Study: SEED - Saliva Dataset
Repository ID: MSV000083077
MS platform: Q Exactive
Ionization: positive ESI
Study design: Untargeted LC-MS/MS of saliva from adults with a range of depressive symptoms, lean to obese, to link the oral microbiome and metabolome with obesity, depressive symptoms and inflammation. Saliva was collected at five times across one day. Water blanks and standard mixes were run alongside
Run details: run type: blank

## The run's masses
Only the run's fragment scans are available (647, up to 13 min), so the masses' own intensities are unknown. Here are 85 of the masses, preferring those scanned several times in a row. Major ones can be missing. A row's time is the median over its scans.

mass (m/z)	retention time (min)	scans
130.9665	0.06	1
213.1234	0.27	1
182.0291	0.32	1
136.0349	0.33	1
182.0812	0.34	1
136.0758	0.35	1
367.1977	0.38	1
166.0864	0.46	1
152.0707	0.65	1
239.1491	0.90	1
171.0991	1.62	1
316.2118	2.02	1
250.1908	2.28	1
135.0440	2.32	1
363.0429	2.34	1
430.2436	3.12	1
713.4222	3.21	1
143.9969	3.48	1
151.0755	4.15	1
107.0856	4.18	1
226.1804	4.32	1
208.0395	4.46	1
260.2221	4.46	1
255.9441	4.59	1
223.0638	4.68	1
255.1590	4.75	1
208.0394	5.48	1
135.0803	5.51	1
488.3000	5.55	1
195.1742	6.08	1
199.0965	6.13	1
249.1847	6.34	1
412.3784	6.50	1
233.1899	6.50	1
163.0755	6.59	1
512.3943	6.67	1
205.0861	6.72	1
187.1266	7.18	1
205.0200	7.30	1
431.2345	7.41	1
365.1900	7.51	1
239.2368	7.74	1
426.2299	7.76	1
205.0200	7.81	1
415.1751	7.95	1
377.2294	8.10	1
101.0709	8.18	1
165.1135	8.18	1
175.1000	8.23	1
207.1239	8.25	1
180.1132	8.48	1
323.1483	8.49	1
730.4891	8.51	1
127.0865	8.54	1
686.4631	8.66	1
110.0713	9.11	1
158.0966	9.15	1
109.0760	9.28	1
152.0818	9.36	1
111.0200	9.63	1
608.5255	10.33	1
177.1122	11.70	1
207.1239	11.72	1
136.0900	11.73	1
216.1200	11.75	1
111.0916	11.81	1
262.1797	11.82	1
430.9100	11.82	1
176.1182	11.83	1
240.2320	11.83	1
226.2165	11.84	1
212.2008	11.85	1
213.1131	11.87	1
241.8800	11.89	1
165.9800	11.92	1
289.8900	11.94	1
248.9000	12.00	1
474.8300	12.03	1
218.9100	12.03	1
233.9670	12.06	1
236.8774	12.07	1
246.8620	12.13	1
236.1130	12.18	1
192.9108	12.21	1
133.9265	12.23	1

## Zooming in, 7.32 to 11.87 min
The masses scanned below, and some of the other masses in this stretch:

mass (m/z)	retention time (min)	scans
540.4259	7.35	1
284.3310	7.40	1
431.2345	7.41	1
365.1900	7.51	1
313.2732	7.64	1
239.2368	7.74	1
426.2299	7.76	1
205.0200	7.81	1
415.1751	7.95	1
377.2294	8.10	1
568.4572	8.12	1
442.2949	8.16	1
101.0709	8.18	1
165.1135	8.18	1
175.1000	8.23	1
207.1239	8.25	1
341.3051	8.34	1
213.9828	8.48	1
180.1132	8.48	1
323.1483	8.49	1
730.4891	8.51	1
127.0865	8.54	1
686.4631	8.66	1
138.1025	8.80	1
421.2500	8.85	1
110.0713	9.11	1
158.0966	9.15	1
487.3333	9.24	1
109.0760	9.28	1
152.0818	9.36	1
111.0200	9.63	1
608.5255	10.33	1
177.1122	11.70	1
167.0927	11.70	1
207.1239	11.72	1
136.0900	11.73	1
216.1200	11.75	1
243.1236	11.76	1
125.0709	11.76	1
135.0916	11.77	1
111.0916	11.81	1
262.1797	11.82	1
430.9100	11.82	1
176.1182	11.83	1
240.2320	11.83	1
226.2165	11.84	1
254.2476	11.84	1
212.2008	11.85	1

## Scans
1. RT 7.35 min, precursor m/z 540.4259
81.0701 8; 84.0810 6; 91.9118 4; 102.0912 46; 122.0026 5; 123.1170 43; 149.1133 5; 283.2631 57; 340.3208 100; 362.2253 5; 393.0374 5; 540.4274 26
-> Ion C31H58NO6+, likely [M+H]+ of C31H57NO6; structure open.
Candidates for C31H57NO6 [M+H]+, with the chance of each: CCCCCCCCCCCCCCCC(=O)OCCN1C(C)(C)CC(OC(=O)CCC(=O)O)CC1(C)C (in silico) 0.23; not listed 0.77
Fragment ions: 81.0701: C6H9+; 84.0810: C5H10N+; 102.0912: C5H12NO+; 123.1170: C9H15+; 283.2631: C18H35O2+; 340.3208: C21H42NO2+; 540.4274: C31H58NO6+ precursor

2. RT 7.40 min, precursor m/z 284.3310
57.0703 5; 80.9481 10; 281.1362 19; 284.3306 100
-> Tentative composition C19H42N+. A better scan would help confirm this.

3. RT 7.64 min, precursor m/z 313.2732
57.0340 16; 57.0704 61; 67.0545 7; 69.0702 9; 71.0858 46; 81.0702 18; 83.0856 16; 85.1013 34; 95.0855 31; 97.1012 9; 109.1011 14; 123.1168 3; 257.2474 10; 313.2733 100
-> The ion is C19H37O3+.
Fragment ions: 57.0340: C3H5O+; 57.0704: C4H9+; 67.0545: C5H7+; 69.0702: C5H9+; 71.0858: C5H11+; 81.0702: C6H9+; 83.0856: C6H11+; 85.1013: C6H13+; 95.0855: C7H11+; 97.1012: C7H13+; 109.1011: C8H13+; 123.1168: C9H15+; 257.2474: C16H33O2+; 313.2733: C19H37O3+ precursor

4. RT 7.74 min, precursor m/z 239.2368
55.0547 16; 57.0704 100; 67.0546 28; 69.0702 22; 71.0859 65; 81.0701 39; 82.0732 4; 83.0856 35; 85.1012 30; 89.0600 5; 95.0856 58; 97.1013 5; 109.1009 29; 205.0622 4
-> The ion is C16H31O+.
Fragment ions: 55.0547: C4H7+; 57.0704: C4H9+; 67.0546: C5H7+; 69.0702: C5H9+; 71.0859: C5H11+; 81.0701: C6H9+; 83.0856: C6H11+; 85.1012: C6H13+; 95.0856: C7H11+; 97.1013: C7H13+; 109.1009: C8H13+

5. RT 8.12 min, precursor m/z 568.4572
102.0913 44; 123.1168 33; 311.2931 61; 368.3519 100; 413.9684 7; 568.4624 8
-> Ion C33H62NO6+, likely [M+H]+ of C33H61NO6; structure open. Class: Fatty Acyls.
Candidates for C33H61NO6 [M+H]+, with the chance of each: CCCCCCCCCCCCCCCCCC(=O)OCCN1C(C)(C)CC(OC(=O)CCC(=O)O)CC1(C)C (in silico) 0.22; not listed 0.78
Fragment ions: 102.0913: C5H12NO+; 123.1168: C9H15+; 311.2931: C20H39O2+; 368.3519: C23H46NO2+; 568.4624: C33H62NO6+ precursor

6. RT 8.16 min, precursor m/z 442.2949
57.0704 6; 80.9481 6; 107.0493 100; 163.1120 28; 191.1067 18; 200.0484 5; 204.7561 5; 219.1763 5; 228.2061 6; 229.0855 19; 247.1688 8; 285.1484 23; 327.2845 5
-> Ion C27H40NO4+, likely [M+NH4]+ of C27H36O4; structure open.
Fragment ions: 57.0704: C4H9+; 107.0493: C7H7O+; 163.1120: C11H15O+; 191.1067: C12H15O2+; 229.0855: C14H13O3+; 247.1688: C16H23O2+; 285.1484: C18H21O3+

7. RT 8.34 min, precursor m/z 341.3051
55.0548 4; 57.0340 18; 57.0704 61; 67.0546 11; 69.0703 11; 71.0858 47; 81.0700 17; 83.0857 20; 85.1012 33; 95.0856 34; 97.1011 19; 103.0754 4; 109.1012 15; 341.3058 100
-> The ion is C21H41O3+.
Fragment ions: 55.0548: C4H7+; 57.0340: C3H5O+; 57.0704: C4H9+; 67.0546: C5H7+; 69.0703: C5H9+; 71.0858: C5H11+; 81.0700: C6H9+; 83.0857: C6H11+; 85.1012: C6H13+; 95.0856: C7H11+; 97.1011: C7H13+; 103.0754: C5H11O2+; 109.1012: C8H13+; 341.3058: C21H41O3+ precursor

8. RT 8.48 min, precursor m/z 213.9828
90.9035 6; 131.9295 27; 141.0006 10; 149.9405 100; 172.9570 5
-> Likely inorganic or metal-containing ion.

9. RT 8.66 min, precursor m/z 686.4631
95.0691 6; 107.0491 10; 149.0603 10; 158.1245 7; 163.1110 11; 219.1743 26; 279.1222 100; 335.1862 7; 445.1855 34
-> Ion C40H64NO8+, likely [M+NH4]+ of C40H60O8; structure open. Class: Benzene and substituted derivatives.
Candidates for C40H60O8 [M+NH4]+, with the chance of each: CC(C)(C)c1cc(CCC(=O)OCC2(COC(=O)CCc3cc(C(C)(C)C)c(O)c(C(C)(C)C)c3)COCOC2)cc(C(C)(C)C)c1O (in silico) 0.19; CC(COC=O)(COC(=O)CCc1cc(C(C)(C)C)c(O)c(C(C)(C)C)c1)COC(=O)CCc1cc(C(C)(C)C)c(O)c(C(C)(C)C)c1 0.05; not listed 0.76
Fragment ions: 107.0491: C7H7O+; 149.0603: C9H9O2+; 163.1110: C11H15O+; 219.1743: C15H23O+; 279.1222: C15H19O5+; 335.1862: C19H27O5+; 445.1855: C24H29O8+

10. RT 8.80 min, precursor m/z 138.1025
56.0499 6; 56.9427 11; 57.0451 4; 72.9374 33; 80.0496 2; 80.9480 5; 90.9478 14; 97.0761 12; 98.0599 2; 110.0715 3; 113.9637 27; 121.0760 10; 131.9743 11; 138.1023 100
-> The ion is C7H12N3+.

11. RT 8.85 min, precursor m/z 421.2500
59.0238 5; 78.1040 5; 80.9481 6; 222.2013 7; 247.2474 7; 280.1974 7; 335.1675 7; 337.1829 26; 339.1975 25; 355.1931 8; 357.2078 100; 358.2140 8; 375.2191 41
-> Ranked ion formulas (unconfirmed): C26H33N2O3+, score 0.12. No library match.

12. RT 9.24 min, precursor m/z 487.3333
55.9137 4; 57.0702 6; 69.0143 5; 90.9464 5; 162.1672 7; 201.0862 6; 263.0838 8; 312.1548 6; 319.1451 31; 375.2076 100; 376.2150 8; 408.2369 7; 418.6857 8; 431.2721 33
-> Ion C30H48O3P+, likely [M+H]+ of C30H47O3P; structure open.
Candidates for C30H47O3P [M+H]+, with the chance of each: CCP(=O)(Oc1ccc(C(C)(C)C)cc1C(C)(C)C)Oc1ccc(C(C)(C)C)cc1C(C)(C)C (in silico) 0.08; bis(2,4-ditert-butyl-6-methylphenyl) hydrogen phosphite, Cc1cc(C(C)(C)C)cc(C(C)(C)C)c1OP(O)Oc1c(C)cc(C(C)(C)C)cc1C(C)(C)C 0.06; bis(2,4-ditert-butylphenyl) ethyl phosphite, CCOP(Oc1ccc(C(C)(C)C)cc1C(C)(C)C)Oc1ccc(C(C)(C)C)cc1C(C)(C)C 0.04; bis(2,6-ditert-butyl-4-methylphenyl) hydrogen phosphite, Cc1cc(C(C)(C)C)c(OP(O)Oc2c(C(C)(C)C)cc(C)cc2C(C)(C)C)c(C(C)(C)C)c1 0.04; not listed 0.78
Fragment ions: 57.0702: C4H9+; 263.0838: C14H16O3P+; 319.1451: C18H24O3P+; 375.2076: C22H32O3P+; 431.2721: C26H40O3P+

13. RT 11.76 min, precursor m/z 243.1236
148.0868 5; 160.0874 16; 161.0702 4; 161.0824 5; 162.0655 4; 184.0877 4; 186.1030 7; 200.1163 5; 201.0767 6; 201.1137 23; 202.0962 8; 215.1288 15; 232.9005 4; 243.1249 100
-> Tentative composition C13H15N4O+. Another ion of the same compound would help confirm this.
Fragment ions: 148.0868: C8H10N3+; 160.0874: C9H10N3+; 161.0702: C9H9N2O+; 161.0824: C8H9N4+; 162.0655: C8H8N3O+; 184.0877: C11H10N3+; 186.1030: C11H12N3+; 201.0767: C10H9N4O+; 201.1137: C11H13N4+; 215.1288: C12H15N4+; 243.1249: C13H15N4O+ precursor

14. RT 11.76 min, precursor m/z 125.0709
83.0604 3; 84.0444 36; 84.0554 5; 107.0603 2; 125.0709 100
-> The ion is C6H9N2O+.
Fragment ions: 83.0604: C4H7N2+; 84.0444: C4H6NO+; 107.0603: C6H7N2+; 125.0709: C6H9N2O+ precursor

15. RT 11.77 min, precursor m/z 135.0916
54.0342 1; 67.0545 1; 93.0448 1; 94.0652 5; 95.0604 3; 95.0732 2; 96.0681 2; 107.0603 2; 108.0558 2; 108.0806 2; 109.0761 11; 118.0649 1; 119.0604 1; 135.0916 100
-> The ion is C8H11N2+.
Fragment ions: 54.0342: C3H4N+; 67.0545: C5H7+; 93.0448: C5H5N2+; 94.0652: C6H8N+; 95.0604: C5H7N2+; 107.0603: C6H7N2+; 108.0806: C7H10N+; 109.0761: C6H9N2+; 118.0649: C8H8N+; 119.0604: C7H7N2+; 135.0916: C8H11N2+ precursor

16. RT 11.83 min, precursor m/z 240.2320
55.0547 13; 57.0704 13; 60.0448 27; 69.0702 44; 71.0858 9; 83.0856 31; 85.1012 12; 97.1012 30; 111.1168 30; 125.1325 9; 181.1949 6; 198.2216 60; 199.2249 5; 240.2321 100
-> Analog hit: N-(10-hydroxy-10-methylundecyl)acetamide | CC(=O)NCCCCCCCCCC(C)(C)O | [M+H-H2O]+ | delta +14.0157 | +CH2. (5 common, 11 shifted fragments) Ion formula C15H30NO+. Suggests one more CH2 (methylated form or homolog). Treat the relationship as a lead only.
Fragment ions: 55.0547: C4H7+; 57.0704: C4H9+; 60.0448: C2H6NO+; 69.0702: C5H9+; 71.0858: C5H11+; 83.0856: C6H11+; 85.1012: C6H13+; 97.1012: C7H13+; 111.1168: C8H15+; 125.1325: C9H17+; 198.2216: C13H28N+; 240.2321: C15H30NO+ precursor

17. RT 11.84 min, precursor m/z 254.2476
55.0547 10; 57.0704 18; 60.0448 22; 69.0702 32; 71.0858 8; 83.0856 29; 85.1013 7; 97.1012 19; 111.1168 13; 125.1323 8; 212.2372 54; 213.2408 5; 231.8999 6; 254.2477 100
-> Ion C16H32NO+, likely [M+H]+ of C16H31NO; structure open.
Fragment ions: 55.0547: C4H7+; 57.0704: C4H9+; 60.0448: C2H6NO+; 69.0702: C5H9+; 71.0858: C5H11+; 83.0856: C6H11+; 85.1013: C6H13+; 97.1012: C7H13+; 111.1168: C8H15+; 125.1323: C9H17+; 212.2372: C14H30N+; 254.2477: C16H32NO+ precursor

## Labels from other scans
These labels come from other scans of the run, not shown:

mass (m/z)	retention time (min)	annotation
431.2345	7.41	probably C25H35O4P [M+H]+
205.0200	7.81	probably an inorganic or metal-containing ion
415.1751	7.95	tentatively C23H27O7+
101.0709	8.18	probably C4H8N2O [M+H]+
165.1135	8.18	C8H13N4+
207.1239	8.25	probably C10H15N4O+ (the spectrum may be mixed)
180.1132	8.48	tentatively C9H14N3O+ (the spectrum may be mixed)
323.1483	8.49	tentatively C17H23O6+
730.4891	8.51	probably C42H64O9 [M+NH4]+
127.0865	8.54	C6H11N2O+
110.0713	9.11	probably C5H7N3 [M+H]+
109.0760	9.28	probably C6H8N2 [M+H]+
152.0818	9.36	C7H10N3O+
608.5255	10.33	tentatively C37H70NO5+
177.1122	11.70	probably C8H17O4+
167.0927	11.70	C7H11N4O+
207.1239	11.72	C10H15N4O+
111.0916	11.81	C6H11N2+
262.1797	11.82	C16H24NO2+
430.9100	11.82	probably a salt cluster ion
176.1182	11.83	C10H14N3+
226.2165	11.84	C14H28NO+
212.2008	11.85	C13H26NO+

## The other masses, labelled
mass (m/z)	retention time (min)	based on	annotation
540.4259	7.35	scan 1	probably C31H57NO6 [M+H]+
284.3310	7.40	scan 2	tentatively C19H42N+
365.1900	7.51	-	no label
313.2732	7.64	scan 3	C19H37O3+
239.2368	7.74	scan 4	C16H31O+
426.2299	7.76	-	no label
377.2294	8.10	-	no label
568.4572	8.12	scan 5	probably C33H61NO6 [M+H]+
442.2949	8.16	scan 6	probably C27H36O4 [M+NH4]+
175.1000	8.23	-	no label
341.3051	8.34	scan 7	C21H41O3+
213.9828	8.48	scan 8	probably an inorganic or metal-containing ion
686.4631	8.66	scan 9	probably C40H60O8 [M+NH4]+
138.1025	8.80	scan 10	probably C7H12N3+
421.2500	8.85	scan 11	no label
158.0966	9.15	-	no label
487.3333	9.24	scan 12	probably C30H47O3P [M+H]+
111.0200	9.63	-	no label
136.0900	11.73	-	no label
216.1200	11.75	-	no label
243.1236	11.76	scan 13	tentatively C13H15N4O+
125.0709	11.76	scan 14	C6H9N2O+
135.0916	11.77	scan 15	C8H11N2+
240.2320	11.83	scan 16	C15H30NO+
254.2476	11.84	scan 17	probably C16H31NO [M+H]+